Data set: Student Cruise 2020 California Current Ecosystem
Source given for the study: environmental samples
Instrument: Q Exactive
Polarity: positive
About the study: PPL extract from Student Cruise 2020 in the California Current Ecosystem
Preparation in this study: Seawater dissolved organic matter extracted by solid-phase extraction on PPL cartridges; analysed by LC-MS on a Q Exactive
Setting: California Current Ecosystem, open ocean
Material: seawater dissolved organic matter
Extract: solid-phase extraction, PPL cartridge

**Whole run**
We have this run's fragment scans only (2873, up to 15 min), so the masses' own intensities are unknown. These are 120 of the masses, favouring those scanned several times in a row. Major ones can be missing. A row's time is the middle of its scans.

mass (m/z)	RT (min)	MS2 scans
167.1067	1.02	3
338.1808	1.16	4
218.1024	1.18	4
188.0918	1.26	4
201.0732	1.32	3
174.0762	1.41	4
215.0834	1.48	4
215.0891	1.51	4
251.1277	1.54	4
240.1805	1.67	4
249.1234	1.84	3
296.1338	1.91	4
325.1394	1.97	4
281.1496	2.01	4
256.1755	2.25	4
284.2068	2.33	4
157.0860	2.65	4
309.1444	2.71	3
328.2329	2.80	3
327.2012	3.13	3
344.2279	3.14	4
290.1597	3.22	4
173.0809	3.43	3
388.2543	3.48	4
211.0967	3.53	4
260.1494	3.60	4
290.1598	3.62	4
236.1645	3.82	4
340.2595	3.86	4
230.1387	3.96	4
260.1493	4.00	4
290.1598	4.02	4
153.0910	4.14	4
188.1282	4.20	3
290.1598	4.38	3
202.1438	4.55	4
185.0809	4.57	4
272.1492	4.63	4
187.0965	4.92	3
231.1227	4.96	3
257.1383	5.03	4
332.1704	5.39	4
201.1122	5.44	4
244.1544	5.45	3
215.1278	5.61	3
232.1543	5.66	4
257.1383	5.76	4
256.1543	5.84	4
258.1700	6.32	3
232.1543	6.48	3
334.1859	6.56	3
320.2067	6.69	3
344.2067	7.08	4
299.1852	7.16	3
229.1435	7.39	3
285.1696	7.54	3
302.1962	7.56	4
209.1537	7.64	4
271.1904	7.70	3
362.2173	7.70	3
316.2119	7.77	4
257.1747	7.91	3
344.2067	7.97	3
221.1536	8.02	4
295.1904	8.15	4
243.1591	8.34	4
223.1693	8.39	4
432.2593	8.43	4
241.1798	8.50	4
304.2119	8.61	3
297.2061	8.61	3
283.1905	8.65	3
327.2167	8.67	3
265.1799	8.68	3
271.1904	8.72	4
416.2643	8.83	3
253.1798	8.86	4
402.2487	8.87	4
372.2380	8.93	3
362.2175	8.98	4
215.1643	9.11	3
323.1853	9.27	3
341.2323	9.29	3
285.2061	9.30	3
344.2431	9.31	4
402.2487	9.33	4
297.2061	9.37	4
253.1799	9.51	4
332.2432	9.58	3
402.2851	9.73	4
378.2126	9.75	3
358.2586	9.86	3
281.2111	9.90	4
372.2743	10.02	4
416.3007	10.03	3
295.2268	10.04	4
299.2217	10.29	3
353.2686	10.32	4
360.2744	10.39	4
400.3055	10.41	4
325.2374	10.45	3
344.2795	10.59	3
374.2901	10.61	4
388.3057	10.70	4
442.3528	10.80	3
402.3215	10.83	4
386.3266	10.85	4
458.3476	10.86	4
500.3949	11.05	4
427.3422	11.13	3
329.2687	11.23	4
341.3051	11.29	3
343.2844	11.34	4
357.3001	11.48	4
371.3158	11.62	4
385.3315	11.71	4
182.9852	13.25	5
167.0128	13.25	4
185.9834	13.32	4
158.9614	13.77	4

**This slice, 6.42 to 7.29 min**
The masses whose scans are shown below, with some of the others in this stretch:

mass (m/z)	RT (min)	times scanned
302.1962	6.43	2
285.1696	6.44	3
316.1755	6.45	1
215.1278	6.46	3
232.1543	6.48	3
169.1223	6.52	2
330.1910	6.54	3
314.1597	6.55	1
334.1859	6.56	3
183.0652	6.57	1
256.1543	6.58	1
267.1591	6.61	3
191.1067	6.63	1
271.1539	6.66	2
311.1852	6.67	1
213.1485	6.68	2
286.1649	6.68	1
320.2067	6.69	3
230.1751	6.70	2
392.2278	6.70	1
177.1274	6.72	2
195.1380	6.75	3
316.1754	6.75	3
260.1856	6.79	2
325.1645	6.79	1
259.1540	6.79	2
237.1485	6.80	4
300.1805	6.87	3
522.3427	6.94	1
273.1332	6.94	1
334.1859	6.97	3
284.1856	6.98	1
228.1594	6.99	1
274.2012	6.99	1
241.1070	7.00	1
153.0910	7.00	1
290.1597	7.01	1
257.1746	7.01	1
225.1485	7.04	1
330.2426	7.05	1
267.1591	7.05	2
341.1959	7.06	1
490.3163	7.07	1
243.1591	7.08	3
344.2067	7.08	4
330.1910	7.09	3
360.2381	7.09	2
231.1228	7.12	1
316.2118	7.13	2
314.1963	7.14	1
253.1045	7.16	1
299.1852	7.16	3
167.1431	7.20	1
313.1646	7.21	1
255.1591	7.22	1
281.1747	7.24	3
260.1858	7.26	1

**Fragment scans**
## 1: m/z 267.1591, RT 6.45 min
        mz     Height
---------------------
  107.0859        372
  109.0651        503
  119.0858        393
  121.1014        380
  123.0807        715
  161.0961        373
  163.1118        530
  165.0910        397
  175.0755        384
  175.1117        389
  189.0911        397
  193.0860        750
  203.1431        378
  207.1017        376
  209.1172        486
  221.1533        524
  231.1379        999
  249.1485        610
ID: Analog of parthenolide (C=C1C(=O)OC2C1CCC(C)=CCCC1(C)OC21); mass difference +18.0106, +H2O. That gives C15H23O4+. Treat the relationship as a lead only.
Fragment ions: m/z 107.0859 C8H11+ loss of C7H12O4; m/z 109.0651 C7H9O+ loss of C8H14O3; m/z 119.0858 C9H11+ loss of C6H12O4; m/z 161.0961 C11H13O+ loss of C4H10O3; m/z 163.1118 C11H15O+ loss of C4H8O3; m/z 165.0910 C10H13O2+ loss of C5H10O2; m/z 175.1117 C12H15O+ loss of C3H8O3; m/z 189.0911 C12H13O2+; m/z 193.0860 C11H13O3+ loss of C4H10O; m/z 203.1431 C14H19O+ loss of CH2O2 + H2O; m/z 207.1017 C12H15O3+ loss of C3H8O; m/z 209.1172 C12H17O3+ loss of C3H6O; m/z 221.1533 C14H21O2+ loss of CH2O2; m/z 231.1379 C15H19O2+ loss of 2 H2O; m/z 249.1485 C15H21O3+ loss of H2O

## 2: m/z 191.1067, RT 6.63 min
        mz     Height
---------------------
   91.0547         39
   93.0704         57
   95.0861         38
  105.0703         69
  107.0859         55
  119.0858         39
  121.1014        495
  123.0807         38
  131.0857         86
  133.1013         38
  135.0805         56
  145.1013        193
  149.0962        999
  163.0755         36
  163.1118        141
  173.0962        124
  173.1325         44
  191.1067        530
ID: Composition C12H15O2+; not identified further.
Fragment ions: m/z 93.0704 C7H9+ loss of C5H6O2; m/z 105.0703 C8H9+ loss of C4H6O2; m/z 107.0859 C8H11+ loss of C4H4O2; m/z 131.0857 C10H11+ loss of C2H4O2; m/z 145.1013 C11H13+ loss of CH2O2; m/z 149.0962 C10H13O+ loss of C2H2O; m/z 163.1118 C11H15O+ loss of CO; m/z 173.0962 C12H13O+ loss of H2O; m/z 191.1067 C12H15O2+ precursor

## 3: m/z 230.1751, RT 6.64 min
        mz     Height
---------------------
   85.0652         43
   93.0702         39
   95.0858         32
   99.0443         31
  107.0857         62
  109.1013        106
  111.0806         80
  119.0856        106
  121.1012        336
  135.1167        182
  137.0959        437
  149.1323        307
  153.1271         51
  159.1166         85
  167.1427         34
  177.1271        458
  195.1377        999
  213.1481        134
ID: C12H24NO3+; most likely C12H20O3 as [M+NH4]+. No structure assigned.
Fragment ions: m/z 85.0652 C5H9O+ loss of C7H15NO2; m/z 107.0857 C8H11+; m/z 109.1013 C8H13+ loss of C4H11NO3; m/z 111.0806 C7H11O+ loss of C5H13NO2; m/z 119.0856 C9H11+; m/z 149.1323 C11H17+; m/z 153.1271 C10H17O+ loss of C2H7NO2; m/z 159.1166 C12H15+; m/z 177.1271 C12H17O+ loss of 2 H2O + NH3; m/z 195.1377 C12H19O2+ loss of H2O + NH3

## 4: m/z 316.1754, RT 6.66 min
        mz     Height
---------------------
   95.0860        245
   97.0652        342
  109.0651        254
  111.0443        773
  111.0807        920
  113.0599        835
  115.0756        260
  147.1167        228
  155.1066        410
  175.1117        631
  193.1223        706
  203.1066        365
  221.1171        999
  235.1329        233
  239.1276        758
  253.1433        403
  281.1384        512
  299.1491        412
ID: C15H26NO6+; most likely C15H22O6 as [M+NH4]+. No structure assigned.
Fragment ions: m/z 95.0860 C7H11+; m/z 97.0652 C6H9O+; m/z 109.0651 C7H9O+; m/z 111.0443 C6H7O2+; m/z 111.0807 C7H11O+; m/z 113.0599 C6H9O2+; m/z 115.0756 C6H11O2+; m/z 147.1167 C11H15+ loss of C4H11NO6; m/z 155.1066 C9H15O2+ loss of C6H11NO4; m/z 175.1117 C12H15O+; m/z 193.1223 C12H17O2+ loss of C3H9NO4; m/z 203.1066 C13H15O2+; m/z 221.1171 C13H17O3+; m/z 235.1329 C14H19O3+; m/z 239.1276 C13H19O4+ loss of C2H7NO2; m/z 253.1433 C14H21O4+ loss of CH5NO2; m/z 281.1384 C15H21O5+ loss of H2O + NH3; m/z 299.1491 C15H23O6+ loss of NH3

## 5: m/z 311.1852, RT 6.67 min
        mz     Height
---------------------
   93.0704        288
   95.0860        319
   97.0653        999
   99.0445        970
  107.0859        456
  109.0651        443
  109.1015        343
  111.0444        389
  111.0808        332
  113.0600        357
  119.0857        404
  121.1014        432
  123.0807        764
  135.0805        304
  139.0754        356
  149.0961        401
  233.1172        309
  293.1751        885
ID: Composition C17H27O5+; not identified further.
Fragment ions: m/z 93.0704 C7H9+; m/z 95.0860 C7H11+; m/z 97.0653 C6H9O+; m/z 99.0445 C5H7O2+; m/z 107.0859 C8H11+; m/z 109.0651 C7H9O+; m/z 109.1015 C8H13+; m/z 111.0444 C6H7O2+; m/z 111.0808 C7H11O+; m/z 113.0600 C6H9O2+ loss of C11H18O3; m/z 119.0857 C9H11+ loss of C8H16O5; m/z 139.0754 C8H11O2+ loss of C9H16O3; m/z 149.0961 C10H13O+ loss of C7H14O4; m/z 233.1172 C14H17O3+; m/z 293.1751 C17H25O4+ loss of H2O

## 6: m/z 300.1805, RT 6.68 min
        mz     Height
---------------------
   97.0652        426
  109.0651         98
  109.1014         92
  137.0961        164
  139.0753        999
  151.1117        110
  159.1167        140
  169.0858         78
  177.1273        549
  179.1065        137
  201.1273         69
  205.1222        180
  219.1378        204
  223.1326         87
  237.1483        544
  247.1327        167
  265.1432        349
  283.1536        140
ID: C15H26NO5+; most likely C15H22O5 as [M+NH4]+. No structure assigned.
Fragment ions: m/z 97.0652 C6H9O+; m/z 109.0651 C7H9O+ loss of C8H17NO4; m/z 109.1014 C8H13+ loss of C7H13NO5; m/z 139.0753 C8H11O2+ loss of C7H15NO3; m/z 151.1117 C10H15O+ loss of C5H11NO4; m/z 159.1167 C12H15+; m/z 169.0858 C9H13O3+ loss of C6H13NO2; m/z 177.1273 C12H17O+ loss of C3H9NO4; m/z 179.1065 C11H15O2+ loss of C4H11NO3; m/z 201.1273 C14H17O+; m/z 205.1222 C13H17O2+; m/z 219.1378 C14H19O2+; m/z 223.1326 C13H19O3+ loss of C2H7NO2; m/z 237.1483 C14H21O3+ loss of CH5NO2; m/z 247.1327 C15H19O3+ loss of 2 H2O + NH3

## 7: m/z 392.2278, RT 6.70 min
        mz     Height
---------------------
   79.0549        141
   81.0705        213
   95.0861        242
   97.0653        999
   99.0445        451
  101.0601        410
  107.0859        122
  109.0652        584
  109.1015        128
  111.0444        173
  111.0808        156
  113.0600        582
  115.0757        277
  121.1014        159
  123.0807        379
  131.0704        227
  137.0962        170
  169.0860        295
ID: C18H34NO8+; most likely C18H30O8 as [M+NH4]+. No structure assigned.
Possible structures for C18H30O8 [M+NH4]+ (probability): 0.07 CC(OCC1CO1)C(OCC1CO1)C(OCC1CO1)C(C)OCC1CO1; 0.04 C(OCC(COCC1CO1)C(COCC1CO1)COCC1CO1)C1CO1; 0.89 other
Fragment ions: m/z 79.0549 C6H7+; m/z 81.0705 C6H9+; m/z 95.0861 C7H11+; m/z 97.0653 C6H9O+; m/z 99.0445 C5H7O2+; m/z 101.0601 C5H9O2+; m/z 107.0859 C8H11+; m/z 109.0652 C7H9O+; m/z 109.1015 C8H13+; m/z 111.0444 C6H7O2+; m/z 111.0808 C7H11O+; m/z 113.0600 C6H9O2+; m/z 115.0757 C6H11O2+; m/z 131.0704 C6H11O3+; m/z 169.0860 C9H13O3+

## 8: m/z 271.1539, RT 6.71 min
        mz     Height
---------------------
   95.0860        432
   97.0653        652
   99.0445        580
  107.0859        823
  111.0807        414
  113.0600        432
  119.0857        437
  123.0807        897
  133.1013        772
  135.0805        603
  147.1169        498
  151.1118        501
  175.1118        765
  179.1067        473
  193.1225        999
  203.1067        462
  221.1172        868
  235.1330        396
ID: C14H23O5+; most likely C14H22O5 as [M+H]+. No structure assigned.
Fragment ions: m/z 95.0860 C7H11+ loss of C7H12O5; m/z 97.0653 C6H9O+ loss of C8H14O4; m/z 99.0445 C5H7O2+ loss of C9H16O3; m/z 107.0859 C8H11+ loss of C6H12O5; m/z 111.0807 C7H11O+ loss of C7H12O4; m/z 113.0600 C6H9O2+ loss of C8H14O3; m/z 119.0857 C9H11+ loss of C5H12O5; m/z 147.1169 C11H15+ loss of C3H8O5; m/z 151.1118 C10H15O+ loss of C4H8O4; m/z 175.1118 C12H15O+; m/z 179.1067 C11H15O2+ loss of C3H8O3; m/z 193.1225 C12H17O2+ loss of C2H6O3; m/z 203.1067 C13H15O2+; m/z 221.1172 C13H17O3+; m/z 235.1330 C14H19O3+ loss of 2 H2O

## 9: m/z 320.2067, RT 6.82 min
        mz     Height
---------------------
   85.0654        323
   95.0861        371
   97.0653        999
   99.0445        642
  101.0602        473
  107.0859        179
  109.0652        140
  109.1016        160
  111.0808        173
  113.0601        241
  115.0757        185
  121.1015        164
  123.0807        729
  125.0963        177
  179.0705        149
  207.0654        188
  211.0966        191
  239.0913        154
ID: C15H30NO6+; most likely C15H26O6 as [M+NH4]+. No structure assigned.
Possible structures for C15H26O6 [M+NH4]+ (probability): 0.22 CC1(C)OCC(C2OC(C)(C)OC2C2COC(C)(C)O2)O1; 0.04 CC1(C)OCC(C2OC(C)(C)OC3COC(C)(C)OC32)O1; 0.74 other
Fragment ions: m/z 85.0654 C5H9O+; m/z 95.0861 C7H11+; m/z 97.0653 C6H9O+; m/z 99.0445 C5H7O2+; m/z 101.0602 C5H9O2+; m/z 107.0859 C8H11+; m/z 109.0652 C7H9O+; m/z 109.1016 C8H13+; m/z 111.0808 C7H11O+; m/z 113.0601 C6H9O2+; m/z 115.0757 C6H11O2+

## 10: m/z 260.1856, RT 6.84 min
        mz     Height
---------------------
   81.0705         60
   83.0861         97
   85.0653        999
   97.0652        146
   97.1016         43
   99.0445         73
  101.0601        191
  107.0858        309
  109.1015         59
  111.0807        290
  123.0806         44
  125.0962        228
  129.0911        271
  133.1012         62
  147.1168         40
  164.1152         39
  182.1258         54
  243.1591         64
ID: Composition C13H26NO4+; not identified further.
Fragment ions: m/z 81.0705 C6H9+ loss of C7H17NO4; m/z 83.0861 C6H11+ loss of C7H15NO4; m/z 85.0653 C5H9O+ loss of C8H17NO3; m/z 97.0652 C6H9O+ loss of C7H17NO3; m/z 97.1016 C7H13+ loss of C6H13NO4; m/z 99.0445 C5H7O2+ loss of C8H19NO2; m/z 101.0601 C5H9O2+ loss of C8H17NO2; m/z 107.0858 C8H11+; m/z 109.1015 C8H13+ loss of C5H13NO4; m/z 111.0807 C7H11O+ loss of C6H15NO3; m/z 129.0911 C7H13O2+ loss of C6H13NO2; m/z 243.1591 C13H23O4+ loss of NH3

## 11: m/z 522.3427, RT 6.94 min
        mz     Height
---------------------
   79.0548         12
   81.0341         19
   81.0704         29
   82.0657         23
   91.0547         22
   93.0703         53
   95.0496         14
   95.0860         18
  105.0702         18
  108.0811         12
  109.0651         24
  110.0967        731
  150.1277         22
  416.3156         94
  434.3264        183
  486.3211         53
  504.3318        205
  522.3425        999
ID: Composition C29H48NO7+; not identified further.
Fragment ions: m/z 81.0704 C6H9+; m/z 93.0703 C7H9+; m/z 110.0967 C7H12N+; m/z 522.3425 C29H48NO7+ precursor

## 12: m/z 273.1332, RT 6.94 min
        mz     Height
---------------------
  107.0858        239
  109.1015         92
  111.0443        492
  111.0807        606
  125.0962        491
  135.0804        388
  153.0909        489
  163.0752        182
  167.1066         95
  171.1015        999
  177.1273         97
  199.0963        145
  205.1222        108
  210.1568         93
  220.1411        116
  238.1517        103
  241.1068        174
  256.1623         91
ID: C13H21O6+; most likely C13H20O6 as [M+H]+. No structure assigned.
Fragment ions: m/z 107.0858 C8H11+ loss of C5H10O6; m/z 109.1015 C8H13+ loss of C5H8O6; m/z 111.0443 C6H7O2+ loss of C7H14O4; m/z 111.0807 C7H11O+ loss of C6H10O5; m/z 153.0909 C9H13O2+ loss of C4H8O4; m/z 163.0752 C10H11O2+; m/z 167.1066 C10H15O2+ loss of C3H6O4; m/z 171.1015 C9H15O3+ loss of C4H6O3; m/z 177.1273 C12H17O+ loss of CH4O5; m/z 199.0963 C10H15O4+ loss of C3H6O2; m/z 241.1068 C12H17O5+ loss of CH4O

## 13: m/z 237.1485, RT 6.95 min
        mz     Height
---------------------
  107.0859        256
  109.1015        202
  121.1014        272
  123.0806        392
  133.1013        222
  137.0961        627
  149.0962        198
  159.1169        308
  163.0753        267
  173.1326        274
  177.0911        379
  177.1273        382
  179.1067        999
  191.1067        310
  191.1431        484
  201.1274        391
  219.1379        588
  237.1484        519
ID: Composition C14H21O3+; not identified further.
Fragment ions: m/z 107.0859 C8H11+ loss of C6H10O3; m/z 109.1015 C8H13+ loss of C6H8O3; m/z 149.0962 C10H13O+ loss of C4H8O2; m/z 159.1169 C12H15+ loss of C2H6O3; m/z 163.0753 C10H11O2+ loss of C4H10O; m/z 173.1326 C13H17+ loss of CH2O2 + H2O; m/z 177.0911 C11H13O2+ loss of C3H8O; m/z 177.1273 C12H17O+ loss of C2H4O2; m/z 179.1067 C11H15O2+ loss of C3H6O; m/z 191.1067 C12H15O2+ loss of C2H6O; m/z 191.1431 C13H19O+ loss of CH2O2; m/z 201.1274 C14H17O+ loss of 2 H2O; m/z 219.1379 C14H19O2+ loss of H2O; m/z 237.1484 C14H21O3+ precursor

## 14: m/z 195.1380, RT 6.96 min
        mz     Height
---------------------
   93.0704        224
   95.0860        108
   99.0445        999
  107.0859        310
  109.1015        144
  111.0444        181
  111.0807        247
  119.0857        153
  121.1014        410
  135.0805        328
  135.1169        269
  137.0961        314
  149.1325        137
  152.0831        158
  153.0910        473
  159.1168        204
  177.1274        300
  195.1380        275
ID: Composition C12H19O2+; not identified further.
Fragment ions: m/z 93.0704 C7H9+ loss of C5H10O2; m/z 95.0860 C7H11+ loss of C5H8O2; m/z 99.0445 C5H7O2+ loss of C7H12; m/z 107.0859 C8H11+ loss of C4H8O2; m/z 109.1015 C8H13+ loss of C4H6O2; m/z 111.0444 C6H7O2+ loss of C6H12; m/z 111.0807 C7H11O+ loss of C5H8O; m/z 119.0857 C9H11+ loss of C3H8O2; m/z 149.1325 C11H17+ loss of CH2O2; m/z 152.0831 C9H12O2+•; m/z 153.0910 C9H13O2+ loss of C3H6; m/z 159.1168 C12H15+ loss of 2 H2O; m/z 177.1274 C12H17O+ loss of H2O; m/z 195.1380 C12H19O2+ precursor

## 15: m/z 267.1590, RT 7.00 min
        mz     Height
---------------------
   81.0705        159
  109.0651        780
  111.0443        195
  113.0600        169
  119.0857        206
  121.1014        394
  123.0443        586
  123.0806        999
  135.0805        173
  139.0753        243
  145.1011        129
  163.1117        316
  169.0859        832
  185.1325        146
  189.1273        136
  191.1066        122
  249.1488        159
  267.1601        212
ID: Composition C15H23O4+; not identified further.
Fragment ions: m/z 81.0705 C6H9+ loss of C9H14O4; m/z 109.0651 C7H9O+ loss of C8H14O3; m/z 111.0443 C6H7O2+ loss of C9H16O2; m/z 113.0600 C6H9O2+ loss of C9H14O2; m/z 119.0857 C9H11+ loss of C6H12O4; m/z 123.0443 C7H7O2+ loss of C8H16O2; m/z 139.0753 C8H11O2+ loss of C7H12O2; m/z 145.1011 C11H13+ loss of C4H10O4; m/z 163.1117 C11H15O+ loss of C4H8O3; m/z 169.0859 C9H13O3+ loss of C6H10O; m/z 185.1325 C14H17+; m/z 189.1273 C13H17O+ loss of C2H6O3; m/z 191.1066 C12H15O2+ loss of C3H8O2; m/z 249.1488 C15H21O3+ loss of H2O; m/z 267.1601 C15H23O4+ precursor

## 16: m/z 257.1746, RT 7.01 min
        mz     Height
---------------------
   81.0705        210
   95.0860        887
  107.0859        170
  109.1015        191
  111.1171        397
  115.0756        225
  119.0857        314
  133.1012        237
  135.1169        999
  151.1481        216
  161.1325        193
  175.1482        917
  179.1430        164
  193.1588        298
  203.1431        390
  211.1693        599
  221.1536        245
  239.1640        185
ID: Composition C14H25O4+; not identified further.
Fragment ions: m/z 81.0705 C6H9+ loss of C8H16O4; m/z 95.0860 C7H11+ loss of C7H14O4; m/z 107.0859 C8H11+ loss of C6H14O4; m/z 109.1015 C8H13+ loss of C6H12O4; m/z 111.1171 C8H15+ loss of C6H10O4; m/z 115.0756 C6H11O2+ loss of C8H14O2; m/z 119.0857 C9H11+; m/z 151.1481 C11H19+ loss of C3H6O4; m/z 161.1325 C12H17+; m/z 175.1482 C13H19+; m/z 179.1430 C12H19O+ loss of C2H6O3; m/z 193.1588 C13H21O+ loss of CH2O2 + H2O; m/z 203.1431 C14H19O+ loss of 3 H2O; m/z 211.1693 C13H23O2+ loss of CH2O2; m/z 221.1536 C14H21O2+ loss of 2 H2O; m/z 239.1640 C14H23O3+ loss of H2O

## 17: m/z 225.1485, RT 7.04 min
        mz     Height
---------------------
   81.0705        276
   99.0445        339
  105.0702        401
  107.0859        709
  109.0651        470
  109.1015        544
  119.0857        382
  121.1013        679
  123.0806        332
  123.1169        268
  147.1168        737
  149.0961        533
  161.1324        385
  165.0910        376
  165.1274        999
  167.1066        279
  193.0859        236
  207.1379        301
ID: Composition C13H21O3+; not identified further. Possibly formed in the source.
Fragment ions: m/z 81.0705 C6H9+ loss of C7H12O3; m/z 99.0445 C5H7O2+ loss of C8H14O; m/z 105.0702 C8H9+ loss of C5H12O3; m/z 107.0859 C8H11+ loss of C5H10O3; m/z 109.0651 C7H9O+ loss of C6H12O2; m/z 109.1015 C8H13+ loss of C5H8O3; m/z 119.0857 C9H11+ loss of C4H10O3; m/z 147.1168 C11H15+ loss of C2H6O3; m/z 149.0961 C10H13O+ loss of C3H8O2; m/z 161.1324 C12H17+ loss of CH2O2 + H2O; m/z 165.0910 C10H13O2+ loss of C3H8O; m/z 165.1274 C11H17O+ loss of C2H4O2; m/z 167.1066 C10H15O2+ loss of C3H6O; m/z 207.1379 C13H19O2+ loss of H2O

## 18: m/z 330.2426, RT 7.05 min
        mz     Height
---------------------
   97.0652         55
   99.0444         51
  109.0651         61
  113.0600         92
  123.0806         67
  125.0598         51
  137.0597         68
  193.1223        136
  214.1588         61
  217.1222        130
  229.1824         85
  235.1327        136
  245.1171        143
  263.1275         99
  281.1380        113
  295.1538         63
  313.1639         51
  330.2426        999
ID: Best ion formula, uncertain: C21H32NO2+.
Fragment ions: m/z 97.0652 C6H9O+; m/z 99.0444 C5H7O2+; m/z 109.0651 C7H9O+; m/z 113.0600 C6H9O2+; m/z 125.0598 C7H9O2+; m/z 137.0597 C8H9O2+ loss of C13H23N; m/z 193.1223 C12H17O2+ loss of C9H15N; m/z 214.1588 C15H20N+ loss of C6H12O2; m/z 217.1222 C14H17O2+ loss of C7H15N; m/z 229.1824 C16H23N+•; m/z 330.2426 C21H32NO2+ precursor

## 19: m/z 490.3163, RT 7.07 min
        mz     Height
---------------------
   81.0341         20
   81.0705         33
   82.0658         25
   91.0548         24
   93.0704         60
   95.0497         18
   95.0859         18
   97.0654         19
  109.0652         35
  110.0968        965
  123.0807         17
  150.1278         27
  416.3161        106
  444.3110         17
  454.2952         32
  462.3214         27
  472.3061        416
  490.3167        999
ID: Composition C28H44NO6+; not identified further.
Fragment ions: m/z 93.0704 C7H9+; m/z 110.0968 C7H12N+; m/z 416.3161 C26H42NO3+ loss of C2H2O3; m/z 472.3061 C28H42NO5+ loss of H2O; m/z 490.3167 C28H44NO6+ precursor

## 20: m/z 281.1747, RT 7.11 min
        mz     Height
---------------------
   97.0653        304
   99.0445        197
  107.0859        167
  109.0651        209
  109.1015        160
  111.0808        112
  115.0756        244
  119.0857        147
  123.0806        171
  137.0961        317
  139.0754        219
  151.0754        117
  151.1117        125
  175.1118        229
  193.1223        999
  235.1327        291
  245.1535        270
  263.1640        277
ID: Composition C16H25O4+; not identified further.
Fragment ions: m/z 97.0653 C6H9O+ loss of C10H16O3; m/z 99.0445 C5H7O2+ loss of C11H18O2; m/z 107.0859 C8H11+ loss of C8H14O4; m/z 109.0651 C7H9O+ loss of C9H16O3; m/z 109.1015 C8H13+ loss of C8H12O4; m/z 111.0808 C7H11O+ loss of C9H14O3; m/z 115.0756 C6H11O2+ loss of C10H14O2; m/z 119.0857 C9H11+ loss of C7H14O4; m/z 139.0754 C8H11O2+ loss of C8H14O2; m/z 151.0754 C9H11O2+ loss of C7H14O2; m/z 151.1117 C10H15O+ loss of C6H10O3; m/z 175.1118 C12H15O+ loss of C4H10O3; m/z 193.1223 C12H17O2+ loss of C4H8O2; m/z 235.1327 C14H19O3+ loss of C2H6O; m/z 245.1535 C16H21O2+ loss of 2 H2O; m/z 263.1640 C16H23O3+ loss of H2O

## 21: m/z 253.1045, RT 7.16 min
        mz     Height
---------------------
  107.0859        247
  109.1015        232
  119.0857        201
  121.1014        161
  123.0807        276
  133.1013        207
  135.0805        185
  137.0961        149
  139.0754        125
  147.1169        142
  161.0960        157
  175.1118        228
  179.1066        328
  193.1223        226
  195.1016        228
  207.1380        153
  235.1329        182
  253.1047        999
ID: C11H18NaO5+; most likely C11H18O5 as [M+Na]+. No structure assigned. Another ion of the same compound would help confirm this.
Fragment ions: m/z 107.0859 C8H11+ loss of C3H7NaO5; m/z 109.1015 C8H13+ loss of C3H5NaO5; m/z 119.0857 C9H11+; m/z 139.0754 C8H11O2+ loss of C3H7NaO3; m/z 161.0960 C11H13O+; m/z 179.1066 C11H15O2+; m/z 195.1016 C11H15O3+; m/z 253.1047 C11H18NaO5+ precursor

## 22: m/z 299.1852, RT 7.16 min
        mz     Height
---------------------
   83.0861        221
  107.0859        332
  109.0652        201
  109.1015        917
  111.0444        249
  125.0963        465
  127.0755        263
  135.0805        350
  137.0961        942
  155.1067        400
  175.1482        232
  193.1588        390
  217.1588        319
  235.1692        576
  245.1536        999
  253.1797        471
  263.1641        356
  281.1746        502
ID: Composition C16H27O5+; not identified further.
Fragment ions: m/z 83.0861 C6H11+; m/z 107.0859 C8H11+ loss of C8H16O5; m/z 109.0652 C7H9O+ loss of C9H18O4; m/z 109.1015 C8H13+ loss of C8H14O5; m/z 111.0444 C6H7O2+ loss of C10H20O3; m/z 127.0755 C7H11O2+ loss of C9H16O3; m/z 155.1067 C9H15O2+ loss of C7H12O3; m/z 175.1482 C13H19+ loss of C3H8O5; m/z 193.1588 C13H21O+ loss of C3H6O4; m/z 217.1588 C15H21O+; m/z 235.1692 C15H23O2+ loss of CH2O2 + H2O; m/z 245.1536 C16H21O2+ loss of 3 H2O; m/z 253.1797 C15H25O3+ loss of CH2O2; m/z 263.1641 C16H23O3+ loss of 2 H2O; m/z 281.1746 C16H25O4+ loss of H2O

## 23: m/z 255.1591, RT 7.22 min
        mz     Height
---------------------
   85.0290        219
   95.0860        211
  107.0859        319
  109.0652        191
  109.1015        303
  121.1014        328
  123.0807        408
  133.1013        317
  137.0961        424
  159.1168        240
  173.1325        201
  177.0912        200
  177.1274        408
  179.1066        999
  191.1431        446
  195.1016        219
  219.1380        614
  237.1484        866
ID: Composition C14H23O4+; not identified further.
Fragment ions: m/z 85.0290 C4H5O2+ loss of C10H18O2; m/z 95.0860 C7H11+ loss of C7H12O4; m/z 107.0859 C8H11+ loss of C6H12O4; m/z 109.0652 C7H9O+ loss of C7H14O3; m/z 109.1015 C8H13+ loss of C6H10O4; m/z 159.1168 C12H15+; m/z 173.1325 C13H17+; m/z 177.0912 C11H13O2+; m/z 177.1274 C12H17O+ loss of C2H6O3; m/z 179.1066 C11H15O2+ loss of C3H8O2; m/z 191.1431 C13H19O+ loss of CH2O2 + H2O; m/z 195.1016 C11H15O3+ loss of C3H8O; m/z 219.1380 C14H19O2+ loss of 2 H2O; m/z 237.1484 C14H21O3+ loss of H2O

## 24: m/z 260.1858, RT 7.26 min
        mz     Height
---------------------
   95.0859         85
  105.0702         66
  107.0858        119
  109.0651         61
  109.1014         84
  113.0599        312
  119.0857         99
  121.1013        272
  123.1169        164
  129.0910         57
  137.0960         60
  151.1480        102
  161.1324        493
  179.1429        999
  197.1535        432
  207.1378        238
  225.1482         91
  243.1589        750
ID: C13H26NO4+; most likely C13H22O4 as [M+NH4]+. No structure assigned.
Fragment ions: m/z 95.0859 C7H11+ loss of C6H15NO4; m/z 105.0702 C8H9+; m/z 107.0858 C8H11+; m/z 109.0651 C7H9O+; m/z 109.1014 C8H13+ loss of C5H13NO4; m/z 113.0599 C6H9O2+ loss of C7H17NO2; m/z 119.0857 C9H11+; m/z 129.0910 C7H13O2+ loss of C6H13NO2; m/z 151.1480 C11H19+ loss of C2H7NO4; m/z 161.1324 C12H17+; m/z 179.1429 C12H19O+; m/z 197.1535 C12H21O2+ loss of CH5NO2; m/z 207.1378 C13H19O2+ loss of 2 H2O + NH3; m/z 225.1482 C13H21O3+ loss of H2O + NH3; m/z 243.1589 C13H23O4+ loss of NH3

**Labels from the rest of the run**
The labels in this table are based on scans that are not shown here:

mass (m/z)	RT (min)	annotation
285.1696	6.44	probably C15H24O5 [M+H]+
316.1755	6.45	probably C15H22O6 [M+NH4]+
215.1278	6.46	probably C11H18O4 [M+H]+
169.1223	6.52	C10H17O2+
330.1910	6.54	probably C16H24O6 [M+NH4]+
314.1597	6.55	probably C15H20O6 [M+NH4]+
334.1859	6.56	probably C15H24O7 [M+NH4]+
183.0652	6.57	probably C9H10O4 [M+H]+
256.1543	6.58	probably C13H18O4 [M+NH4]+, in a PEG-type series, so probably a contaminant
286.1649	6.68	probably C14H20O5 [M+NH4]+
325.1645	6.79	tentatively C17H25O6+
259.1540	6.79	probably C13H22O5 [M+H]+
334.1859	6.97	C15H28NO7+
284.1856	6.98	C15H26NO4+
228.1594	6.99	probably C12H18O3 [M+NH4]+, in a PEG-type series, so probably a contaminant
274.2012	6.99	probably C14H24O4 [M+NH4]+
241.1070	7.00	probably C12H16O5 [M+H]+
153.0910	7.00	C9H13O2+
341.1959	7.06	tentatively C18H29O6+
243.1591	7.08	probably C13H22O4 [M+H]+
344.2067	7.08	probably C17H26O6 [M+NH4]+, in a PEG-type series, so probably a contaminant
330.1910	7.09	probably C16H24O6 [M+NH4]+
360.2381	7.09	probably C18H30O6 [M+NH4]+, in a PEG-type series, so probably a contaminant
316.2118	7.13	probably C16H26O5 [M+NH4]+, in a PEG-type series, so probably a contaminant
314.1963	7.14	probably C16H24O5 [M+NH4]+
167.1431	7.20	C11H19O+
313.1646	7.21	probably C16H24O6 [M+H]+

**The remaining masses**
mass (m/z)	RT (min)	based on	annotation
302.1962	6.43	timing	probably [M+NH4]+ of the molecule that gives 285.1696 (C15H24O5)
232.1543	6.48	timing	probably [M+NH4]+ of the molecule that gives 215.1278 (C11H18O4)
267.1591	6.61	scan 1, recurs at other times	C15H23O4+ (perhaps background, or a peak's tail)
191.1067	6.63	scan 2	C12H15O2+
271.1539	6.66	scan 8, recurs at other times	probably C14H22O5 [M+H]+ (perhaps background, or a peak's tail)
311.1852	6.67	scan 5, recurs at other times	C17H27O5+ (perhaps background, or a peak's tail)
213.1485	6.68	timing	probably [M+H]+ of the molecule that gives 230.1751 (C12H20O3)
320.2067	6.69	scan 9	probably C15H26O6 [M+NH4]+
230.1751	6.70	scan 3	probably C12H20O3 [M+NH4]+
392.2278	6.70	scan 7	probably C18H30O8 [M+NH4]+
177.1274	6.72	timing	probably [M+H-2H2O]+ of the molecule that gives 230.1751 (C12H20O3)
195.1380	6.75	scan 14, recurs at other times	C12H19O2+ (perhaps background, or a peak's tail)
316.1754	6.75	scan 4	probably C15H22O6 [M+NH4]+
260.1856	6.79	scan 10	C13H26NO4+
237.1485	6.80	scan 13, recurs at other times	C14H21O3+ (perhaps background, or a peak's tail)
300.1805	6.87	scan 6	probably C15H22O5 [M+NH4]+, in a PEG-type series, so probably a contaminant
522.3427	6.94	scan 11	C29H48NO7+
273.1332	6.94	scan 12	probably C13H20O6 [M+H]+
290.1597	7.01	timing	probably [M+NH4]+ of the molecule that gives 273.1332 (C13H20O6)
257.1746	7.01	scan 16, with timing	probably [M+H]+ of the molecule that gives 274.2012 (C14H24O4)
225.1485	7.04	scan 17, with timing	probably [M+H-H2O]+ of the molecule that gives 243.1591 (C13H22O4)
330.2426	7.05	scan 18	tentatively C21H32NO2+
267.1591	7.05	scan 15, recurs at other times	C15H23O4+ (perhaps background, or a peak's tail)
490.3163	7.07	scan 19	C28H44NO6+
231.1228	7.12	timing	probably [M+H]+ of the molecule that gives 253.1045 (C11H18O5)
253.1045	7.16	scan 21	probably C11H18O5 [M+Na]+
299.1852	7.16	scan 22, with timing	probably [M+H]+ of the molecule that gives 316.2118 (C16H26O5), in a PEG-type series, so probably a contaminant
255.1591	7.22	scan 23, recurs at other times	C14H23O4+ (perhaps background, or a peak's tail)
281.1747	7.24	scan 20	C16H25O4+
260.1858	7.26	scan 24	probably C13H22O4 [M+NH4]+

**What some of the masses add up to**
- At 6.44 min, 2 masses probably come from one molecule, C15H24O5: 285.1696 [M+H]+ and 302.1962 [M+NH4]+.
- At 6.46 min, 2 masses probably come from one molecule, C11H18O4: 215.1278 [M+H]+ and 232.1543 [M+NH4]+.
- At 6.70 min, 3 masses probably come from one molecule, C12H20O3: 230.1751 [M+NH4]+, 213.1485 [M+H]+ and 177.1274 [M+H-2H2O]+.
- At 6.94 min, 2 masses probably come from one molecule, C13H20O6: 273.1332 [M+H]+ and 290.1597 [M+NH4]+.
- At 6.99 min, 2 masses probably come from one molecule, C14H24O4: 274.2012 [M+NH4]+ and 257.1746 [M+H]+.
- At 7.08 min, 2 masses probably come from one molecule, C13H22O4: 243.1591 [M+H]+ and 225.1485 [M+H-H2O]+.
- At 7.13 min, 2 masses probably come from one molecule, C16H26O5, in a PEG-type series, so probably a contaminant: 316.2118 [M+NH4]+ and 299.1852 [M+H]+.
- At 7.16 min, 2 masses probably come from one molecule, C11H18O5: 253.1045 [M+Na]+ and 231.1228 [M+H]+.